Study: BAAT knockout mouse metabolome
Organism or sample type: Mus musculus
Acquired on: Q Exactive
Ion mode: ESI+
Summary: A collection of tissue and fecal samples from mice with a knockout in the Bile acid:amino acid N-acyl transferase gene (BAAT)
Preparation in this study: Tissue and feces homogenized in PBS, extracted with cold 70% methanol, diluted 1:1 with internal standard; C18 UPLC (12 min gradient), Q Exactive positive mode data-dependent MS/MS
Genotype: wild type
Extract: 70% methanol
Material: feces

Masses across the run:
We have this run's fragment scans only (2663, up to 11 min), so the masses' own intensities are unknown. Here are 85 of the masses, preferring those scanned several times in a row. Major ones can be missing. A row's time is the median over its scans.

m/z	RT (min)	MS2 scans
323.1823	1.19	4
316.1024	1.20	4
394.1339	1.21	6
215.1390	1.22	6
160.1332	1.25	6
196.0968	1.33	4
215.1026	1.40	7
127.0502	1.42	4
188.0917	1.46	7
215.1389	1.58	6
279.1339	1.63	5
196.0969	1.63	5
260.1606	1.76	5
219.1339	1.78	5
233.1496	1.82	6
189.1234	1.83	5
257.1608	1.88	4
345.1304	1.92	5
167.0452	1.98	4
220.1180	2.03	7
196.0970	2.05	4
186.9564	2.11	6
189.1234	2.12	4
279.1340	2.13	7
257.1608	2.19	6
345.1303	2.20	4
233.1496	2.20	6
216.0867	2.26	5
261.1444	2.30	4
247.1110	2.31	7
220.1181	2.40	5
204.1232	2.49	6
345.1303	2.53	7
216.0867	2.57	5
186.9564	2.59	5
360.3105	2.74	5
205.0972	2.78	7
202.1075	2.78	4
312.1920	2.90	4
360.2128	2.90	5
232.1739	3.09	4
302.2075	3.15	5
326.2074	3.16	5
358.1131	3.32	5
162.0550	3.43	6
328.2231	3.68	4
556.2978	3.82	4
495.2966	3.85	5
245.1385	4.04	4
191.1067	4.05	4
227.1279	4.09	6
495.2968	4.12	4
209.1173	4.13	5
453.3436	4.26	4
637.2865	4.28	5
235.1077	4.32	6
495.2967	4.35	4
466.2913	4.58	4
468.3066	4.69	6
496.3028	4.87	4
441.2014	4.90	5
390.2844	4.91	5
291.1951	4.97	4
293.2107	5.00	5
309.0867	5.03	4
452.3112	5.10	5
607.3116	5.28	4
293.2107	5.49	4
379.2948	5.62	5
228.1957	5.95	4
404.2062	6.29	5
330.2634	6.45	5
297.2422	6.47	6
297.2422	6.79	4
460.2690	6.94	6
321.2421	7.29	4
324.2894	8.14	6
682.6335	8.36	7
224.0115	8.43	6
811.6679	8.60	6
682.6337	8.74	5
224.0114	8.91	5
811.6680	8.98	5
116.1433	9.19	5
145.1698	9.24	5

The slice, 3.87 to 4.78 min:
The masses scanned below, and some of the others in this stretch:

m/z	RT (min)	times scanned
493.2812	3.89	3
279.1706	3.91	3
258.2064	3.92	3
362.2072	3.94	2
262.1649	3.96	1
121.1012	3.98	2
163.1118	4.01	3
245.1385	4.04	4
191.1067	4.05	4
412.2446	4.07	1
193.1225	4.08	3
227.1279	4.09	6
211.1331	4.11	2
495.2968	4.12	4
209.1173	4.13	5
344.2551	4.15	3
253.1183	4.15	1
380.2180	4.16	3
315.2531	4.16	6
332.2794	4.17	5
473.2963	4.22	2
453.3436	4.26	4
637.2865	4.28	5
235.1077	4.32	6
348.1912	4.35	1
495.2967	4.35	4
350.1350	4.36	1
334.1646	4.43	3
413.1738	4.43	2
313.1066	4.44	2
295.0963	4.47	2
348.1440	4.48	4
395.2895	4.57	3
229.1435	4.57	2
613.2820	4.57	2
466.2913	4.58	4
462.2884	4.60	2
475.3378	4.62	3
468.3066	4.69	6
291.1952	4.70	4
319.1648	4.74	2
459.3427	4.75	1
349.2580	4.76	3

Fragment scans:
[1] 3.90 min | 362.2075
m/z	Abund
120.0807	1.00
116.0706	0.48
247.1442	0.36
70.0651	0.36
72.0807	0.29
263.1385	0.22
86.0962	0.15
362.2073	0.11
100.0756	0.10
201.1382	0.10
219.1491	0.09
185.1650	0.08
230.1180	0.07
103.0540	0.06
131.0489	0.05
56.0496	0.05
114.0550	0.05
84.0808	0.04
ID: Likely formula C19H27N3O4 ([M+H]+, ion C19H28N3O4+). Confidence 0.99. Likely class: Carboxylic acids and derivatives.
Chance of each structure for C19H27N3O4 [M+H]+:
  NCCCCC(=O)NC(Cc1ccccc1)C(=O)N1CCCC1C(=O)O (in silico), p=17%
  Val-Phe-Pro, CC(C)C(N)C(=O)NC(Cc1ccccc1)C(=O)N1CCCC1C(=O)O, p=4%
  something else, p=79%
Annotated peaks:
  56.0496 C3H6N+
  70.0651 C4H8N+
  72.0807 C4H10N+
  84.0808 C5H10N+
  86.0962 C5H12N+
  100.0756 C5H10NO+
  103.0540 C8H7+
  114.0550 C5H8NO2+
  116.0706 C5H10NO2+
  120.0807 C8H10N+
  131.0489 C9H7O+
  185.1650 C10H21N2O+
  201.1382 C13H17N2+
  219.1491 C13H19N2O+
  230.1180 C14H16NO2+
  247.1442 C14H19N2O2+
  263.1385 C14H19N2O3+ (loss of C5H9NO)
  362.2073 C19H28N3O4+ precursor

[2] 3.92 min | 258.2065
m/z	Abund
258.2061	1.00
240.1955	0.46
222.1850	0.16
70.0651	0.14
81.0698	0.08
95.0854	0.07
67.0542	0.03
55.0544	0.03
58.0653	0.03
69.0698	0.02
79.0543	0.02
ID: Level 3: related to the [M+H]+ ion of swainsonine, OC1CN2CCCC(O)C2C1O, with +C6H12 (+84.0939 Da). Ion C14H28NO3+, neutral C14H27NO3. The link is tentative.
Annotated peaks:
  67.0542 C5H7+
  69.0698 C5H9+
  70.0651 C4H8N+
  79.0543 C6H7+
  81.0698 C6H9+
  222.1850 C14H24NO+ (loss of 2 H2O)
  240.1955 C14H26NO2+ (loss of H2O)
  258.2061 C14H28NO3+ precursor

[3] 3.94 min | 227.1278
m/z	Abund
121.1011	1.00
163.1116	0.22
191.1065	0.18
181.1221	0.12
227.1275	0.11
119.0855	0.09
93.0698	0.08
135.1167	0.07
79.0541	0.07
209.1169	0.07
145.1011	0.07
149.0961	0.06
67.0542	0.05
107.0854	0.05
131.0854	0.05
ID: The ion is C12H19O4+. Confidence 1.00.
Annotated peaks:
  67.0542 C5H7+
  79.0541 C6H7+
  93.0698 C7H9+
  107.0854 C8H11+
  119.0855 C9H11+
  121.1011 C9H13+
  131.0854 C10H11+
  135.1167 C10H15+ (loss of C2H4O4)
  145.1011 C11H13+
  149.0961 C10H13O+ (loss of C2H6O3)
  163.1116 C11H15O+ (loss of CH2O2 + H2O)
  181.1221 C11H17O2+ (loss of CH2O2)
  191.1065 C12H15O2+ (loss of 2 H2O)
  209.1169 C12H17O3+ (loss of H2O)
  227.1275 C12H19O4+ precursor

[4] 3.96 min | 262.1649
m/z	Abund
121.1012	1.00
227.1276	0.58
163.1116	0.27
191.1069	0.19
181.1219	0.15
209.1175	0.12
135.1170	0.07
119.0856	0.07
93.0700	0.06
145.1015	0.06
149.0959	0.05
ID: The ion is C12H24NO5+. Confidence 1.00.
Annotated peaks:
  93.0700 C7H9+
  119.0856 C9H11+
  121.1012 C9H13+
  135.1170 C10H15+
  145.1015 C11H13+
  149.0959 C10H13O+
  163.1116 C11H15O+
  181.1219 C11H17O2+
  191.1069 C12H15O2+
  209.1175 C12H17O3+ (loss of 2 H2O + NH3)
  227.1276 C12H19O4+ (loss of H2O + NH3)

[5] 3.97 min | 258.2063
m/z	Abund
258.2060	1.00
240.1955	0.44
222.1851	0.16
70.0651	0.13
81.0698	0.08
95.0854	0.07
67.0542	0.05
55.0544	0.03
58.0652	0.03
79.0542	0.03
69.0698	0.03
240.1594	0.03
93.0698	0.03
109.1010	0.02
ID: Likely formula C14H27NO3 ([M+H]+, ion C14H28NO3+). Confidence 0.98. Likely class: Fatty Acyls.
Chance of each structure for C14H27NO3 [M+H]+:
  CC1NC(CCCCCCCC(=O)O)CCC1O, p=46%
  something else, p=54%
Annotated peaks:
  55.0544 C4H7+
  58.0652 C3H8N+
  67.0542 C5H7+
  69.0698 C5H9+
  70.0651 C4H8N+
  79.0542 C6H7+
  81.0698 C6H9+
  93.0698 C7H9+
  95.0854 C7H11+
  109.1010 C8H13+
  222.1851 C14H24NO+ (loss of 2 H2O)
  240.1955 C14H26NO2+ (loss of H2O)
  258.2060 C14H28NO3+ precursor

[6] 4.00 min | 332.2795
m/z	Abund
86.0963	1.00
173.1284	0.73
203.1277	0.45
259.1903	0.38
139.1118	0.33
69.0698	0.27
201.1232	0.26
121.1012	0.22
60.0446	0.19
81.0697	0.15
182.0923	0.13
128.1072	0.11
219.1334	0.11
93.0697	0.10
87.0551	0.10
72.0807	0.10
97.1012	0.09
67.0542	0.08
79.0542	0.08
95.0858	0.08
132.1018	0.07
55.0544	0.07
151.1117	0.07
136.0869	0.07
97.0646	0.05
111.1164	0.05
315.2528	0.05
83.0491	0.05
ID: The ion is C18H38NO4+. Confidence 0.99. Likely class: Fatty Acyls.
Annotated peaks:
  55.0544 C4H7+
  67.0542 C5H7+
  69.0698 C5H9+
  79.0542 C6H7+
  81.0697 C6H9+
  83.0491 C5H7O+
  93.0697 C7H9+
  95.0858 C7H11+
  97.0646 C6H9O+
  97.1012 C7H13+
  111.1164 C8H15+
  121.1012 C9H13+
  139.1118 C9H15O+
  151.1117 C10H15O+
  203.1277 C10H19O4+
  259.1903 C14H27O4+ (loss of C4H11N)
  315.2528 C18H35O4+ (loss of NH3)

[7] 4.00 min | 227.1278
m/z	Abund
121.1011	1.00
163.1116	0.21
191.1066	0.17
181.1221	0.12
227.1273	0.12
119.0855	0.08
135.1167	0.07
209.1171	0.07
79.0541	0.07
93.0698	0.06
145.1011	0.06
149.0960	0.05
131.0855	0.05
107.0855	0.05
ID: The ion is C12H19O4+. Confidence 1.00.
Annotated peaks:
  79.0541 C6H7+
  93.0698 C7H9+
  107.0855 C8H11+
  119.0855 C9H11+
  121.1011 C9H13+
  131.0855 C10H11+
  135.1167 C10H15+ (loss of C2H4O4)
  145.1011 C11H13+
  149.0960 C10H13O+ (loss of C2H6O3)
  163.1116 C11H15O+ (loss of CH2O2 + H2O)
  181.1221 C11H17O2+ (loss of CH2O2)
  191.1066 C12H15O2+ (loss of 2 H2O)
  209.1171 C12H17O3+ (loss of H2O)
  227.1273 C12H19O4+ precursor

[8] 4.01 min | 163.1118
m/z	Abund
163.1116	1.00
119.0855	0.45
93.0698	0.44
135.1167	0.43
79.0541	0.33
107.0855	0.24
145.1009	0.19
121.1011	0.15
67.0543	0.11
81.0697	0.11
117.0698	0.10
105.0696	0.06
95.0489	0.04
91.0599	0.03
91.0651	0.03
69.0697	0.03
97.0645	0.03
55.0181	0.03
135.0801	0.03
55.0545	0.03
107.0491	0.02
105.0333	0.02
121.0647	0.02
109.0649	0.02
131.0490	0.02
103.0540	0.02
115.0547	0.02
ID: The ion is C11H15O+. Confidence 1.00.
Annotated peaks:
  55.0181 C3H3O+
  55.0545 C4H7+
  67.0543 C5H7+ (loss of C6H8O)
  69.0697 C5H9+ (loss of C6H6O)
  79.0541 C6H7+ (loss of C5H8O)
  81.0697 C6H9+ (loss of C5H6O)
  93.0698 C7H9+ (loss of C4H6O)
  95.0489 C6H7O+ (loss of C5H8)
  97.0645 C6H9O+ (loss of C5H6)
  103.0540 C8H7+ (loss of C3H8O)
  105.0333 C7H5O+ (loss of C4H10)
  105.0696 C8H9+ (loss of C3H6O)
  107.0491 C7H7O+ (loss of C4H8)
  107.0855 C8H11+ (loss of C3H4O)
  109.0649 C7H9O+ (loss of C4H6)
  115.0547 C9H7+
  117.0698 C9H9+ (loss of C2H6O)
  119.0855 C9H11+ (loss of C2H4O)
  121.0647 C8H9O+ (loss of C3H6)
  121.1011 C9H13+ (loss of C2H2O)
  135.0801 C9H11O+ (loss of C2H4)
  135.1167 C10H15+ (loss of CO)
  145.1009 C11H13+ (loss of H2O)
  163.1116 C11H15O+ precursor

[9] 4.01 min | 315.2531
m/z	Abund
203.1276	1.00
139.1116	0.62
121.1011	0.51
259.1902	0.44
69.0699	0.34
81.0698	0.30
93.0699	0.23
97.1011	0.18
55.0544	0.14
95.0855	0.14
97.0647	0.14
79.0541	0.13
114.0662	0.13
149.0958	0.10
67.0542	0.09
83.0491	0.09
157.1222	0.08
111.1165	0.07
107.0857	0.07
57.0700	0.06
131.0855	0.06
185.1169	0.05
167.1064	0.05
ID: [M+H]+ of Dibutyl sebacate (C18H34O4); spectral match. CCCCOC(=O)CCCCCCCCC(=O)OCCCC. Class: Lipids and lipid-like molecules > Fatty Acyls.
Annotated peaks:
  55.0544 C4H7+
  57.0700 C4H9+ (*CCCC)
  67.0542 C5H7+
  69.0699 C5H9+
  79.0541 C6H7+
  81.0698 C6H9+
  83.0491 C5H7O+
  93.0699 C7H9+
  95.0855 C7H11+
  97.0647 C6H9O+
  97.1011 C7H13+
  107.0857 C8H11+
  111.1165 C8H15+
  121.1011 C9H13+
  131.0855 C10H11+
  139.1116 C9H15O+
  149.0958 C10H13O+
  157.1222 C9H17O2+ (*CCCCC(=O)OCCCC)
  167.1064 C10H15O2+
  185.1169 C10H17O3+
  203.1276 C10H19O4+
  259.1902 C14H27O4+ (*OC(=O)CCCCCCCCC(=O)OCCCC)

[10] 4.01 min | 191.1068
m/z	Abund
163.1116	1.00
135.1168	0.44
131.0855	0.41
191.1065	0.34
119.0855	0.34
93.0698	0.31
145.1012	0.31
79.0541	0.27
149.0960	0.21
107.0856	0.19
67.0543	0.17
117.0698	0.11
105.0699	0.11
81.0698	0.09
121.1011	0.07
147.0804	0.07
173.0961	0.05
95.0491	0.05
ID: The ion is C12H15O2+. Confidence 1.00.
Annotated peaks:
  67.0543 C5H7+
  79.0541 C6H7+
  81.0698 C6H9+
  93.0698 C7H9+ (loss of C5H6O2)
  95.0491 C6H7O+ (loss of C6H8O)
  105.0699 C8H9+ (loss of C4H6O2)
  107.0856 C8H11+ (loss of C4H4O2)
  117.0698 C9H9+ (loss of C3H6O2)
  119.0855 C9H11+ (loss of C3H4O2)
  121.1011 C9H13+ (loss of C3H2O2)
  131.0855 C10H11+ (loss of C2H4O2)
  135.1168 C10H15+ (loss of C2O2)
  145.1012 C11H13+ (loss of CH2O2)
  147.0804 C10H11O+ (loss of C2H4O)
  149.0960 C10H13O+ (loss of C2H2O)
  163.1116 C11H15O+ (loss of CO)
  173.0961 C12H13O+ (loss of H2O)
  191.1065 C12H15O2+ precursor

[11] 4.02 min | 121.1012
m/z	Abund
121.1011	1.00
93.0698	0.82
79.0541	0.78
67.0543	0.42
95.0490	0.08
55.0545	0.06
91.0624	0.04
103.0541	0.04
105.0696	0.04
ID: The ion is C9H13+. Confidence 1.00.
Annotated peaks:
  55.0545 C4H7+ (loss of C5H6)
  67.0543 C5H7+ (loss of C4H6)
  79.0541 C6H7+ (loss of C3H6)
  93.0698 C7H9+ (loss of C2H4)
  105.0696 C8H9+ (loss of CH4)
  121.1011 C9H13+ precursor

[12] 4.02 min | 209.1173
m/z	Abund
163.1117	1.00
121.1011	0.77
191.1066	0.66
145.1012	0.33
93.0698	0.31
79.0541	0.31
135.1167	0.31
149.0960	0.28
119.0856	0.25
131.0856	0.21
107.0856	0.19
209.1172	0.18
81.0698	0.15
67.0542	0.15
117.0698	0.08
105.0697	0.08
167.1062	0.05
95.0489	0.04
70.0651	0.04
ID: The ion is C12H17O3+. Confidence 1.00.
Annotated peaks:
  67.0542 C5H7+
  79.0541 C6H7+
  81.0698 C6H9+
  93.0698 C7H9+
  95.0489 C6H7O+
  105.0697 C8H9+
  107.0856 C8H11+
  117.0698 C9H9+ (loss of C3H8O3)
  119.0856 C9H11+ (loss of C3H6O3)
  121.1011 C9H13+ (loss of C3H4O3)
  131.0856 C10H11+ (loss of C2H6O3)
  135.1167 C10H15+ (loss of C2H2O3)
  145.1012 C11H13+ (loss of CH2O2 + H2O)
  149.0960 C10H13O+ (loss of C2H4O2)
  163.1117 C11H15O+ (loss of CH2O2)
  167.1062 C10H15O2+ (loss of C2H2O)
  191.1066 C12H15O2+ (loss of H2O)
  209.1172 C12H17O3+ precursor

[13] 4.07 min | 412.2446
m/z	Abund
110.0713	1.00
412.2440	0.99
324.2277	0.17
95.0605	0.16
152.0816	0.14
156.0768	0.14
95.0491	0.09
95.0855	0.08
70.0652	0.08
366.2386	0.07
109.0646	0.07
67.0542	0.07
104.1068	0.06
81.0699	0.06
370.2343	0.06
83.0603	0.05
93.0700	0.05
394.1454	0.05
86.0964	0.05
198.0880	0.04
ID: Formula candidates: C20H34N3O6+, score 0.57. The first would be C20H33N3O6 as [M+H]+. If C20H34N3O6+: peaks explained: 370.2343 C18H32N3O5+, 366.2386 C19H32N3O4+, 324.2277 C17H30N3O3+, 198.0880 C8H12N3O3+, 156.0768 C6H10N3O2+, 152.0816 C7H10N3O+, 110.0713 C5H8N3+, 109.0646 C7H9O+, 104.1068 C5H14NO+, 95.0855 C7H11+, 95.0605 C5H7N2+, 95.0491 C6H7O+, 93.0700 C7H9+, 86.0964 C5H12N+, 83.0603 C4H7N2+, 81.0699 C6H9+, 70.0652 C4H8N+, 67.0542 C5H7+. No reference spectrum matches.

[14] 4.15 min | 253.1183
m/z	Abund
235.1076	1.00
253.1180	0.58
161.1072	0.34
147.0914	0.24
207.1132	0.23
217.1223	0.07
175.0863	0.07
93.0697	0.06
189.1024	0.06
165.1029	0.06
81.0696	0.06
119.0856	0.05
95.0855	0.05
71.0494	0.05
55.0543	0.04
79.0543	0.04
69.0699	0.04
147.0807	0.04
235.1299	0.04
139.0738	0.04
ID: Tentatively 3-ethyl-2,5-pyrazinedipropanoic acid, CCc1nc(CCC(=O)O)cnc1CCC(=O)O or a related isomer (C12H16N2O4, [M+H]+). Confidence 0.52. Likely class: Diazines.
Chance of each structure for C12H16N2O4 [M+H]+:
  3-ethyl-2,5-pyrazinedipropanoic acid, CCc1nc(CCC(=O)O)cnc1CCC(=O)O, p=43%
  Cc1nc(CCC(=O)O)c(C)nc1CCC(=O)O, p=11%
  O=C(O)CCCc1cnc(CCCC(=O)O)cn1 (in silico), p=3%
  something else, p=43%
Annotated peaks:
  55.0543 C4H7+
  69.0699 C5H9+
  71.0494 C4H7O+
  79.0543 C6H7+
  81.0696 C6H9+
  93.0697 C7H9+
  95.0855 C7H11+
  119.0856 C9H11+
  147.0807 C10H11O+
  147.0914 C9H11N2+
  161.1072 C10H13N2+ (loss of C2H4O4)
  165.1029 C9H13N2O+ (loss of C3H4O3)
  175.0863 C10H11N2O+ (loss of C2H6O3)
  189.1024 C11H13N2O+ (loss of CH2O2 + H2O)
  207.1132 C11H15N2O2+ (loss of CH2O2)
  235.1076 C12H15N2O3+ (loss of H2O)
  253.1180 C12H17N2O4+ precursor

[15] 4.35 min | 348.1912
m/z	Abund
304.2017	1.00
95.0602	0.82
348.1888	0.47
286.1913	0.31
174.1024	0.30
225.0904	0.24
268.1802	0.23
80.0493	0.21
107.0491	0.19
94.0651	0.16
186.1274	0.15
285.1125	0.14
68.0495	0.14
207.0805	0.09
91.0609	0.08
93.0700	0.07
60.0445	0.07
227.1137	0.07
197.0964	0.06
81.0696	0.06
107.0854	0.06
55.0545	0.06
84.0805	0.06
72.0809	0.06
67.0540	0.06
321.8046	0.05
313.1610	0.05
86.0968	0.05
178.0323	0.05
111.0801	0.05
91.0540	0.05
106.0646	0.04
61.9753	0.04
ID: Best ion formula, uncertain: C18H26N3O4+. Another ion of the same compound would help confirm this. Confidence 0.68.
Annotated peaks:
  55.0545 C4H7+
  60.0445 C2H6NO+
  67.0540 C5H7+
  68.0495 C4H6N+
  72.0809 C4H10N+
  80.0493 C5H6N+
  81.0696 C6H9+
  84.0805 C5H10N+
  86.0968 C5H12N+
  91.0540 C7H7+
  93.0700 C7H9+
  94.0651 C6H8N+
  95.0602 C5H7N2+
  106.0646 C7H8N+
  107.0491 C7H7O+
  107.0854 C8H11+
  111.0801 C7H11O+
  174.1024 C10H12N3+
  186.1274 C13H16N+
  197.0964 C14H13O+
  207.0805 C15H11O+
  225.0904 C15H13O2+
  268.1802 C17H22N3+ (loss of CH4O4)
  286.1913 C17H24N3O+ (loss of CH2O3)
  304.2017 C17H26N3O2+ (loss of CO2)
  348.1888 C18H26N3O4+ precursor

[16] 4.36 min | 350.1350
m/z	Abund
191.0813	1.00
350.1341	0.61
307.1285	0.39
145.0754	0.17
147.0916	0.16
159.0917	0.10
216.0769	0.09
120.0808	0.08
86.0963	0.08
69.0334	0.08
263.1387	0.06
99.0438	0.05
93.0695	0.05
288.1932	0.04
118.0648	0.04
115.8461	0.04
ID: Likely formula C16H19N3O6 ([M+H]+, ion C16H20N3O6+). Confidence 0.74.
Annotated peaks:
  69.0334 C4H5O+
  86.0963 C5H12N+
  93.0695 C7H9+
  99.0438 C5H7O2+
  118.0648 C8H8N+
  120.0808 C8H10N+
  145.0754 C9H9N2+
  147.0916 C9H11N2+
  159.0917 C10H11N2+
  191.0813 C10H11N2O2+
  216.0769 C11H10N3O2+
  263.1387 C14H19N2O3+ (loss of C2HNO3)
  307.1285 C15H19N2O5+ (loss of HNCO)
  350.1341 C16H20N3O6+ precursor

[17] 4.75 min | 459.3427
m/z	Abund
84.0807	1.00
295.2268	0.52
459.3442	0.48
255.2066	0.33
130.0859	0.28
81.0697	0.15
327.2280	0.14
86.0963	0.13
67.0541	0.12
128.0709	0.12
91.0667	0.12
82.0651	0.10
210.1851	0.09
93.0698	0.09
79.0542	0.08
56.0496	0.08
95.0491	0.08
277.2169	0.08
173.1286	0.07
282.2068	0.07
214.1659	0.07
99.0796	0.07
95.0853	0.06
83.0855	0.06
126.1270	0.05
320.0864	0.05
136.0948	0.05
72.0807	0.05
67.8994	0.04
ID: Likely formula C24H46N2O6 ([M+H]+, ion C24H47N2O6+). Confidence 0.72.
Annotated peaks:
  56.0496 C3H6N+
  67.0541 C5H7+
  72.0807 C4H10N+
  79.0542 C6H7+
  81.0697 C6H9+
  82.0651 C5H8N+
  83.0855 C6H11+
  84.0807 C5H10N+
  86.0963 C5H12N+
  93.0698 C7H9+
  95.0491 C6H7O+
  95.0853 C7H11+
  99.0796 C6H11O+
  126.1270 C8H16N+
  128.0709 C6H10NO2+
  130.0859 C6H12NO2+
  173.1286 C8H17N2O2+
  210.1851 C13H24NO+
  255.2066 C14H27N2O2+
  282.2068 C16H28NO3+
  295.2268 C18H31O3+
  327.2280 C17H31N2O4+
  459.3442 C24H47N2O6+ precursor

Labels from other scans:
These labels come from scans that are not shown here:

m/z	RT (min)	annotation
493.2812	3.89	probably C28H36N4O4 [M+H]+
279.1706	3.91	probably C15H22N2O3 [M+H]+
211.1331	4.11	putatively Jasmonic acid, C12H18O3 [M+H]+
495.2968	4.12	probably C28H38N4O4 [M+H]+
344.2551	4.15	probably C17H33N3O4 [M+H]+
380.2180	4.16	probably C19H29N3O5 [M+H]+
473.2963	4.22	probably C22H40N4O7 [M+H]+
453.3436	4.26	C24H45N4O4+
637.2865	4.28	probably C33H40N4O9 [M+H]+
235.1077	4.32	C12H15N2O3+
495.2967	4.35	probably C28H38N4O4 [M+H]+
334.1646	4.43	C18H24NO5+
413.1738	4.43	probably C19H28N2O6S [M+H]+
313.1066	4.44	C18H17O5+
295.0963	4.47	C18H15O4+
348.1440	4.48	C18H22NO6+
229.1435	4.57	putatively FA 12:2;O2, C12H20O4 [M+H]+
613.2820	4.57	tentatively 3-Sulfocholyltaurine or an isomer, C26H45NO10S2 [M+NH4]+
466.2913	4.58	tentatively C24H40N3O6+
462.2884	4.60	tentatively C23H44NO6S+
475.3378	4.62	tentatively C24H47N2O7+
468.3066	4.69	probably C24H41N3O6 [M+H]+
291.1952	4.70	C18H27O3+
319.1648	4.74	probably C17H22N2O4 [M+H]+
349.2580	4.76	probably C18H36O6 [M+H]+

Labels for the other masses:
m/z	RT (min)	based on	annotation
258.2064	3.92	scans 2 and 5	probably C14H27NO3 [M+H]+
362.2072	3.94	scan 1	probably C19H27N3O4 [M+H]+
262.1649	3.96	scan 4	C12H24NO5+
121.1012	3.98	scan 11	C9H13+
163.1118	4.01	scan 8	C11H15O+
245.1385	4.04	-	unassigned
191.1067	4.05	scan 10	C12H15O2+
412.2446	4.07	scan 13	unassigned
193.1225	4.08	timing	probably [M+H-H2O]+ of the molecule that gives 211.1331 (putatively Jasmonic acid)
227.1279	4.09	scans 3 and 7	C12H19O4+
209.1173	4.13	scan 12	C12H17O3+
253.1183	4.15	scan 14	tentatively 3-ethyl-2,5-pyrazinedipropanoic acid or an isomer, C12H16N2O4 [M+H]+
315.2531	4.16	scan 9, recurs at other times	putatively Dibutyl sebacate, C18H34O4 [M+H]+, usually a lab contaminant (perhaps background, or a peak's tail)
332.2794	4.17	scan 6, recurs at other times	C18H38NO4+ (perhaps background, or a peak's tail)
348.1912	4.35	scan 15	tentatively C18H26N3O4+
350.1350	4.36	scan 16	probably C16H19N3O6 [M+H]+
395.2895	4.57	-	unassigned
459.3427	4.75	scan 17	probably C24H46N2O6 [M+H]+

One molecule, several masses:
- At 4.11 min, 2 masses probably come from one molecule, putatively Jasmonic acid (C12H18O3): 211.1331 [M+H]+ and 193.1225 [M+H-H2O]+.